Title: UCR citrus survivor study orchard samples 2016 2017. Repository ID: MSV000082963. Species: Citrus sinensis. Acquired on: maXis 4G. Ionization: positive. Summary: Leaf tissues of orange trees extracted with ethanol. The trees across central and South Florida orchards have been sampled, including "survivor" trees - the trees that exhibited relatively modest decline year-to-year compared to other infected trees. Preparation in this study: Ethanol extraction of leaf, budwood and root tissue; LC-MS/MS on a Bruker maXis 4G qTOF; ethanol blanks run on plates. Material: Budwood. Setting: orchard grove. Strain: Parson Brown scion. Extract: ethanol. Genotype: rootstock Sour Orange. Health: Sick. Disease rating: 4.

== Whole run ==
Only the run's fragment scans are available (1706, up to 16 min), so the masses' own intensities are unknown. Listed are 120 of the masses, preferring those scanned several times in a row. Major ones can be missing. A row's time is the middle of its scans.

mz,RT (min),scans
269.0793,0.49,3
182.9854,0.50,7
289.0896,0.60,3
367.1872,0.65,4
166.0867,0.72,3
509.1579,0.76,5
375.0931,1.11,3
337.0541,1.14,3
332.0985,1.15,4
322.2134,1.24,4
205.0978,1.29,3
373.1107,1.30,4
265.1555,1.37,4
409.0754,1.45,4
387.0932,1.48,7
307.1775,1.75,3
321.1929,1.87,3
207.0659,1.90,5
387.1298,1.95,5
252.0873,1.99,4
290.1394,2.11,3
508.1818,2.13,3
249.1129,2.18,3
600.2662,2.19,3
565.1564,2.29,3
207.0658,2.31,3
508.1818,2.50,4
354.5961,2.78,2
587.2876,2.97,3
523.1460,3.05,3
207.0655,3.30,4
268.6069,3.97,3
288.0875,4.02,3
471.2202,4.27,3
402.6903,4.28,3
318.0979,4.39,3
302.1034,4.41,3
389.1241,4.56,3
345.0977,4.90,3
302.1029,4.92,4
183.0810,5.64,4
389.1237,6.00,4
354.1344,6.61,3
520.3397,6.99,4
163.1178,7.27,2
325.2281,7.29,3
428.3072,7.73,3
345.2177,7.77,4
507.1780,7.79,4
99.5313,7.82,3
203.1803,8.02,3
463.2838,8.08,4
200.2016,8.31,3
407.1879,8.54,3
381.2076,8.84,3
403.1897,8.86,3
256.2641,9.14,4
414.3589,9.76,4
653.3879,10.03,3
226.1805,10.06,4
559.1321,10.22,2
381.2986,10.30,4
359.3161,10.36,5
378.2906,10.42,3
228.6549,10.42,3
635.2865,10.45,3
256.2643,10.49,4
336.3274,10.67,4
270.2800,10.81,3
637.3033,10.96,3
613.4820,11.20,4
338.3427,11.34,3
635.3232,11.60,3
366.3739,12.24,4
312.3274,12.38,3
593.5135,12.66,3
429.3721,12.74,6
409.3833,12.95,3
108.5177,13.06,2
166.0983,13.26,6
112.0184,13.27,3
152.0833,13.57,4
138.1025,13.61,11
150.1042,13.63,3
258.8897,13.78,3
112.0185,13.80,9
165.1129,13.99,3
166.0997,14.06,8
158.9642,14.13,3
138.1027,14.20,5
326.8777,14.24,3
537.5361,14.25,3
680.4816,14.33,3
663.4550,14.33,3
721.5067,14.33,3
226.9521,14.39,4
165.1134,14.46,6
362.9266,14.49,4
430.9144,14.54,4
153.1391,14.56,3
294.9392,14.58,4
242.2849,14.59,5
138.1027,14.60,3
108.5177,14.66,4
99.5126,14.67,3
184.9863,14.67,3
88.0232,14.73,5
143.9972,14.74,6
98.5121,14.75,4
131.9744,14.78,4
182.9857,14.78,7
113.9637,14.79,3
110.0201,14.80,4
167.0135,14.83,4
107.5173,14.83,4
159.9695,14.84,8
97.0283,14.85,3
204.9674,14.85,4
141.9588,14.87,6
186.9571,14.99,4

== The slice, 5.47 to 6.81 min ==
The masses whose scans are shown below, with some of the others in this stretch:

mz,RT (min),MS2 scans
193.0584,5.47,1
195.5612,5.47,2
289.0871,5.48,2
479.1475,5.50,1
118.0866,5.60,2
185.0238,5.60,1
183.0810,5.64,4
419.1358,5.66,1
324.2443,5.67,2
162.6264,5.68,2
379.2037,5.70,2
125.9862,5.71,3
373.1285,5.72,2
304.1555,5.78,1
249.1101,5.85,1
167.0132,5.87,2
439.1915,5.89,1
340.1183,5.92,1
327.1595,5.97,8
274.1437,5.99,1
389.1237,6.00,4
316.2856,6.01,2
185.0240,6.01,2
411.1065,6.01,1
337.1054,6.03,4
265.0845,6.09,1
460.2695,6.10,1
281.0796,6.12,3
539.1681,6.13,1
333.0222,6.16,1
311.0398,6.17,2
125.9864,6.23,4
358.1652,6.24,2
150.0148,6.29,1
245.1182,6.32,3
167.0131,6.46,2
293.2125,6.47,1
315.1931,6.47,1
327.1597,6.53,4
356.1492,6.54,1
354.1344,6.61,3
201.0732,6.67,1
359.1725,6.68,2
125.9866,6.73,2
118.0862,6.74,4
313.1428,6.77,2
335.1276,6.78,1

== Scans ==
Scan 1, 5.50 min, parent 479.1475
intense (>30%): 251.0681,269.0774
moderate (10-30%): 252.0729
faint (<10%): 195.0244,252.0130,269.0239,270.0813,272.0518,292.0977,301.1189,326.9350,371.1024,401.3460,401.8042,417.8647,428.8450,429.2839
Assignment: Ion formula C28H24NaO6+; adduct and structure open. This scan alone may not settle the call.
Fragment ions: 269.0774 C14H14NaO4+; 251.0681 C14H12NaO3+

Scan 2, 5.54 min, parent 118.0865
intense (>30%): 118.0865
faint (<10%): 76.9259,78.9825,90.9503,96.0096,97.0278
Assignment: Ion formula C5H12NO2+; adduct and structure open.

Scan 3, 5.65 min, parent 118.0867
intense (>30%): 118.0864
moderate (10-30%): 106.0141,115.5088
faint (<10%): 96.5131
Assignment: Ion formula C5H12NO2+; adduct and structure open. This scan alone may not settle the call.

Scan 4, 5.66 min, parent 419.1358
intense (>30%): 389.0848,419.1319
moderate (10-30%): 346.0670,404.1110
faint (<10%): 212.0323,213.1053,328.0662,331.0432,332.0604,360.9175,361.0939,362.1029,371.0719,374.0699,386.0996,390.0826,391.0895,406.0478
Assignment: C21H23O9+; most likely C21H22O9 as [M+H]+. No structure assigned.

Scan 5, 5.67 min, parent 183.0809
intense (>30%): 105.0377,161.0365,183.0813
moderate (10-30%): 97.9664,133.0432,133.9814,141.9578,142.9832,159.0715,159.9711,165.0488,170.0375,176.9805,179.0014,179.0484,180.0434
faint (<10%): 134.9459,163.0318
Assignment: Ion formula C13H11O+; adduct and structure open. This scan alone may not settle the call. Some main peaks are unassigned, so the spectrum may be mixed.

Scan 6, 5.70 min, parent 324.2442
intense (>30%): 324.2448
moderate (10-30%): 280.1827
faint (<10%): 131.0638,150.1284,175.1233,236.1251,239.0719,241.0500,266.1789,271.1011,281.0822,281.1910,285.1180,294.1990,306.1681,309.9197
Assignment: C21H30N3+; most likely C21H29N3 as [M+H]+. No structure assigned. Likely class: Benzene and substituted derivatives.
Possible structures for C21H29N3 [M+H]+ (probability): 45% 4-[4-(diethylamino)benzenecarboximidoyl]-N,N-diethylaniline, CCN(CC)c1ccc(C(=N)c2ccc(N(CC)CC)cc2)cc1; 9% 4-[[4-(diethylamino)phenyl]iminomethyl]-N,N-diethylaniline, CCN(CC)c1ccc(C=Nc2ccc(N(CC)CC)cc2)cc1; 46% something else
Fragment ions: 324.2448 C21H30N3+ (precursor); 294.1990 C19H24N3+ (C2H6 lost); 280.1827 C18H22N3+ (C3H8 lost); 175.1233 C11H15N2+ (C10H15N lost); 150.1284 C10H16N+ (C11H14N2 lost)

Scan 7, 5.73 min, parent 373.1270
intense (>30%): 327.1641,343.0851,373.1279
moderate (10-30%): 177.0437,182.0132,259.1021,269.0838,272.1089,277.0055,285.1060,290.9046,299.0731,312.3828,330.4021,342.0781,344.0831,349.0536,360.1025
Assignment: Ion formula C20H21O7+; adduct and structure open. This scan alone may not settle the call. Some main peaks are unassigned, so the spectrum may be mixed.

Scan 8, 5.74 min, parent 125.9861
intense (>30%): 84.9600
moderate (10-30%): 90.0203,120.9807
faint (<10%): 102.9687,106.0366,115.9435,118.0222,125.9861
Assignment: Reads as calcium adduct ion (CaC3H4NO2+).

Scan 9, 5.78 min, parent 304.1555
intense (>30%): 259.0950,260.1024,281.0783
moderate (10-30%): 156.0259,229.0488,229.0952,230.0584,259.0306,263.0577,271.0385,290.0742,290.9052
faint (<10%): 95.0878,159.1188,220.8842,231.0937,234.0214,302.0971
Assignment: Ion formula C17H22NO4+; adduct and structure open. This scan alone may not settle the call. Some main peaks are unassigned, so the spectrum may be mixed.

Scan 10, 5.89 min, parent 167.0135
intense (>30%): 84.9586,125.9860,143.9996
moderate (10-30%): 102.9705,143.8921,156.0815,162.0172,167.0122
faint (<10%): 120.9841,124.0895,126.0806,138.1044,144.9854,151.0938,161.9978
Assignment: Reads as inorganic or metal-containing ion.

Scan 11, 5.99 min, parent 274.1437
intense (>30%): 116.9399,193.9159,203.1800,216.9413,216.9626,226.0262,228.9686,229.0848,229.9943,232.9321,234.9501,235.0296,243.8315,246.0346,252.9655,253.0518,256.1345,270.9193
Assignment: Best ion formula, uncertain: C16H20NO3+. Some main peaks are unassigned, so the spectrum may be mixed.

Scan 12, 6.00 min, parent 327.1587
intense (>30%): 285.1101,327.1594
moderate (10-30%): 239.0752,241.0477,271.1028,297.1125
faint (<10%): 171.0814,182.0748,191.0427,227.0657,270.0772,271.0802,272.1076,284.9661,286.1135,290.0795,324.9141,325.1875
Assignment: C20H23O4+; most likely C20H22O4 as [M+H]+. No structure assigned.

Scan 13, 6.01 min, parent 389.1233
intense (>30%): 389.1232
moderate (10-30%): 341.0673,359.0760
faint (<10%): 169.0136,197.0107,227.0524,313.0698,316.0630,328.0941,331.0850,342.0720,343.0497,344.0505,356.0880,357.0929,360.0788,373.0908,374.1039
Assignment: C20H20O8, [M+H]+: 5-Demethylnobiletin or an isomer (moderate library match). COc1ccc(-c2cc(=O)c3c(O)c(OC)c(OC)c(OC)c3o2)cc1OC. (Phenylpropanoids and polyketides / Flavonoids).
Fragment ions: 389.1232 C20H21O8+ (precursor); 373.0908 C19H17O8+ (CH4 lost); 359.0760 C18H15O8+ (C2H6 lost); 341.0673 C18H13O7+; 331.0850 C17H15O7+ (C3H6O lost); 313.0698 C17H13O6+ (C3H8O2 lost); 169.0136 C7H5O5+

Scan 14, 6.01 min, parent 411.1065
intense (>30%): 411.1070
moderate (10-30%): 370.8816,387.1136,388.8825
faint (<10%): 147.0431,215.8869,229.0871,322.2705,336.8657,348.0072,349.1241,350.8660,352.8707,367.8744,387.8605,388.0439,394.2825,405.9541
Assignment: Comes out with scan 13, and together they fit one molecule, C20H20O8, as [M+H]+ there and [M+Na]+ here. So this ion is probably C20H20NaO8+.

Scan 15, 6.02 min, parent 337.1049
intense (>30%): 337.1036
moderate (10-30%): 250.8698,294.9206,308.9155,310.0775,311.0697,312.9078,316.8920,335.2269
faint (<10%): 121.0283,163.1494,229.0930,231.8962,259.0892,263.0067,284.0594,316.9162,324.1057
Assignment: Best ion formula, uncertain: C18H18NaO5+. Another ion of the same compound would help confirm this. Some main peaks are unassigned, so the spectrum may be mixed.

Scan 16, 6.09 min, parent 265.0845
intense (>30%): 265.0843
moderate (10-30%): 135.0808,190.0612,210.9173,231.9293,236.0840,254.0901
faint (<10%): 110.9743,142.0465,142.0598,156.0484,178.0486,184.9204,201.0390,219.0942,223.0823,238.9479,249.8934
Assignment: Ion formula C15H14NaO3+; adduct and structure open. Another ion of the same compound would help confirm this.

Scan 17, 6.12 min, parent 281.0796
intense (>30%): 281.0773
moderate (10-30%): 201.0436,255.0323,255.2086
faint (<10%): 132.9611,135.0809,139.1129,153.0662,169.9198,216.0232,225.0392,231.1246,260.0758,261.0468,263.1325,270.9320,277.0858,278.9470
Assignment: Best ion formula, uncertain: C15H14NaO4+. Another ion of the same compound would help confirm this.

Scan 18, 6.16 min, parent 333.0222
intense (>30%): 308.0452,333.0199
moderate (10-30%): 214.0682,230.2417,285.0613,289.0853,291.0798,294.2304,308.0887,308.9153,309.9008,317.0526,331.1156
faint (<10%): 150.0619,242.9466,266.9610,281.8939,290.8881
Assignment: Ion formula C14H9ClF2N2NaO2+; adduct and structure open. Another ion of the same compound would help confirm this. Some main peaks are unassigned, so the spectrum may be mixed.

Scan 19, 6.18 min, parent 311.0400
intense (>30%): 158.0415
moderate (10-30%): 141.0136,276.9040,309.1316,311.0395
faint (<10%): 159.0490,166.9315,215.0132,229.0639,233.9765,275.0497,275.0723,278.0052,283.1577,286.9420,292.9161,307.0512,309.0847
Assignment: [M+H]+ of C14H9ClF2N2O2; best candidate, uncertain: Diflubenzuron, O=C(NC(=O)c1c(F)cccc1F)Nc1ccc(Cl)cc1. Likely class: Benzene and substituted derivatives.
Possible structures for C14H9ClF2N2O2 [M+H]+ (probability): 61% Diflubenzuron, O=C(NC(=O)c1c(F)cccc1F)Nc1ccc(Cl)cc1; 5% N-[(4-chlorophenyl)carbamoyl]-2,4-difluorobenzamide, O=C(NC(=O)c1ccc(F)cc1F)Nc1ccc(Cl)cc1; 34% something else

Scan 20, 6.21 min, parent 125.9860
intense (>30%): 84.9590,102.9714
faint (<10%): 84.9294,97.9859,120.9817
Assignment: Reads as calcium adduct ion (CaC3H4NO2+). This scan alone may not settle the call.

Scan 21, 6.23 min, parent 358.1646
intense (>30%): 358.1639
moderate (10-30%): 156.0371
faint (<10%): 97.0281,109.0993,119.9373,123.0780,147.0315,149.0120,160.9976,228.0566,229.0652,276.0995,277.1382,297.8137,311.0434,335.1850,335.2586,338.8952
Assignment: Best ion formula, uncertain: C20H24NO5+. This scan alone may not settle the call.

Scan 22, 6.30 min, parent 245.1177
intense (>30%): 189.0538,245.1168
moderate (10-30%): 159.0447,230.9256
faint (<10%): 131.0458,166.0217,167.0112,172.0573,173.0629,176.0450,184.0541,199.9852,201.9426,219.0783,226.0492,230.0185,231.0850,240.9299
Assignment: Tentatively Osthole, COc1ccc2ccc(=O)oc2c1CC=C(C)C or a related isomer (C15H16O3, [M+H]+). Likely class: Coumarins and derivatives.
Possible structures for C15H16O3 [M+H]+ (probability): 34% Osthole, COc1ccc2ccc(=O)oc2c1CC=C(C)C; 66% something else
Fragment ions: 245.1168 C15H17O3+ (precursor); 189.0538 C11H9O3+ (C4H8 lost); 159.0447 C10H7O2+ (C5H10O lost)

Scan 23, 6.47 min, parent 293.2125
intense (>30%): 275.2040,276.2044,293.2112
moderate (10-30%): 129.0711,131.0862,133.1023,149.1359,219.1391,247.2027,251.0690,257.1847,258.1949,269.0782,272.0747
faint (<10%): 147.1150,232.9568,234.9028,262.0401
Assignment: Best ion formula, uncertain: C18H29O3+.

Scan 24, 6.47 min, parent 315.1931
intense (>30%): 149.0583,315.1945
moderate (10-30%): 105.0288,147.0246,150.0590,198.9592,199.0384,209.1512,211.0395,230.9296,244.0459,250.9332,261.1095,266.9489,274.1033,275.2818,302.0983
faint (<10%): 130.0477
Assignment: Best ion formula, uncertain: C20H27O3+. This scan alone may not settle the call.

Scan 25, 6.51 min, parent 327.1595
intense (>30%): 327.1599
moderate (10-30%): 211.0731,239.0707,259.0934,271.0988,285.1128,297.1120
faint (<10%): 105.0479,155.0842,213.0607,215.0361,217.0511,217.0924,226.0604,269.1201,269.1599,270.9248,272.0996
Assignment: Best ion formula, uncertain: C20H23O4+.

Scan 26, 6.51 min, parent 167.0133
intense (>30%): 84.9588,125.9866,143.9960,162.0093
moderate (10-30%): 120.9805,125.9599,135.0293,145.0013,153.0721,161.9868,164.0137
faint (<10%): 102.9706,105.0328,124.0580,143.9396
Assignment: Reads as calcium adduct ion (CaC5H7N2O2+). This scan alone may not settle the call.

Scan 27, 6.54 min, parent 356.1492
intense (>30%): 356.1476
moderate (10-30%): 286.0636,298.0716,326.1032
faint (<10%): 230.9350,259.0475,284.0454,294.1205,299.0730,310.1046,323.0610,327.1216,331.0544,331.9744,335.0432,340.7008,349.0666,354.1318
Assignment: Best ion formula, uncertain: C20H22NO5+. This scan alone may not settle the call.

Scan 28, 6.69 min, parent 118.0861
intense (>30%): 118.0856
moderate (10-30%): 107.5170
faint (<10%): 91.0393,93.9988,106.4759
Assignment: Ion formula C5H12NO2+; adduct and structure open. This scan alone may not settle the call.

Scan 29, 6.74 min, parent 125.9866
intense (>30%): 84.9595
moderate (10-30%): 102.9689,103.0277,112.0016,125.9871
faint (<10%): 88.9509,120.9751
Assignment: Reads as calcium adduct ion (CaC3H4NO2+). This scan alone may not settle the call.

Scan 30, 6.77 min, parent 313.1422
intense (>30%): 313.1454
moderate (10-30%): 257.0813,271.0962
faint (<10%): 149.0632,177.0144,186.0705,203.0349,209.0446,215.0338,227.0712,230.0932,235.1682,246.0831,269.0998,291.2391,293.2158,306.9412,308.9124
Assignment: C19H21O4+; most likely C19H20O4 as [M+H]+. No structure assigned.

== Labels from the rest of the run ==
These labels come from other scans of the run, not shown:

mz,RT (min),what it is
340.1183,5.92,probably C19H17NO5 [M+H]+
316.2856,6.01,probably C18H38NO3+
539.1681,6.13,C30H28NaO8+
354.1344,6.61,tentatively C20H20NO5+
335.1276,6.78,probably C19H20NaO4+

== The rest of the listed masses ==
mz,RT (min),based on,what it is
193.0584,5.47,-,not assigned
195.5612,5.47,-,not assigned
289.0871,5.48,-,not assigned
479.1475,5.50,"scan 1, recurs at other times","probably C28H24NaO6+ (perhaps background, or a peak's tail)"
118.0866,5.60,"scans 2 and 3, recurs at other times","probably C5H12NO2+ (perhaps background, or a peak's tail)"
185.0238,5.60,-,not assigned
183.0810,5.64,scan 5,probably C13H11O+ (the spectrum may be mixed)
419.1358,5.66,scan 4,probably C21H22O9 [M+H]+
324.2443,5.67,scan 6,probably C21H29N3 [M+H]+
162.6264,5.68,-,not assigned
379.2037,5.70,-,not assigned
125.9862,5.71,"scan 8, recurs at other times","probably a calcium adduct ion (perhaps background, or a peak's tail)"
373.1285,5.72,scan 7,probably C20H21O7+ (the spectrum may be mixed)
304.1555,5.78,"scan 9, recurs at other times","probably C17H22NO4+ (the spectrum may be mixed) (perhaps background, or a peak's tail)"
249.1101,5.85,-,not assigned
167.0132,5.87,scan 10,probably an inorganic or metal-containing ion
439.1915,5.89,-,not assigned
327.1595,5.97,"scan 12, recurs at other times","probably C20H22O4 [M+H]+ (perhaps background, or a peak's tail)"
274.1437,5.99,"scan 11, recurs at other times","tentatively C16H20NO3+ (the spectrum may be mixed) (perhaps background, or a peak's tail)"
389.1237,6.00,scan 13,"tentatively 5-Demethylnobiletin or an isomer, C20H20O8 [M+H]+"
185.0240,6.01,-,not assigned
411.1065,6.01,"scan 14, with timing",probably [M+Na]+ of the molecule that gives 389.1237 (tentatively 5-Demethylnobiletin or an isomer)
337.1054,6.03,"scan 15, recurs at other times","tentatively C18H18NaO5+ (the spectrum may be mixed) (perhaps background, or a peak's tail)"
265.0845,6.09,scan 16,probably C15H14NaO3+
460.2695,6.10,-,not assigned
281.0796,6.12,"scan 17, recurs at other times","tentatively C15H14NaO4+ (perhaps background, or a peak's tail)"
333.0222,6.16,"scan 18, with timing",probably [M+Na]+ of the molecule that gives 311.0398 (tentatively Diflubenzuron)
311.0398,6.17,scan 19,"tentatively Diflubenzuron, C14H9ClF2N2O2 [M+H]+"
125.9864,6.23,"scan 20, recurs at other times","probably a calcium adduct ion (perhaps background, or a peak's tail)"
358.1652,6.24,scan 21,tentatively C20H24NO5+
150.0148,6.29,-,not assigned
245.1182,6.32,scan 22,"tentatively Osthole or an isomer, C15H16O3 [M+H]+"
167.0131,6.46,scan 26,probably a calcium adduct ion
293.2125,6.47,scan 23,tentatively C18H29O3+
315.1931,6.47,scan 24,tentatively C20H27O3+
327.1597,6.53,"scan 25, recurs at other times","tentatively C20H23O4+ (perhaps background, or a peak's tail)"
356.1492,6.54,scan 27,tentatively C20H22NO5+
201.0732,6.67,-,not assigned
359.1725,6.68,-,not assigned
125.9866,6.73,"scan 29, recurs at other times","probably a calcium adduct ion (perhaps background, or a peak's tail)"
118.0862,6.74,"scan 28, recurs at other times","probably C5H12NO2+ (perhaps background, or a peak's tail)"
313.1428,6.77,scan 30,probably C19H20O4 [M+H]+

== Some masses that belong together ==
- At 6.00 min, 2 masses probably come from one molecule, tentatively 5-Demethylnobiletin or an isomer (C20H20O8): 389.1237 [M+H]+ and 411.1065 [M+Na]+.
- At 6.17 min, 2 masses probably come from one molecule, tentatively Diflubenzuron (C14H9ClF2N2O2): 311.0398 [M+H]+ and 333.0222 [M+Na]+.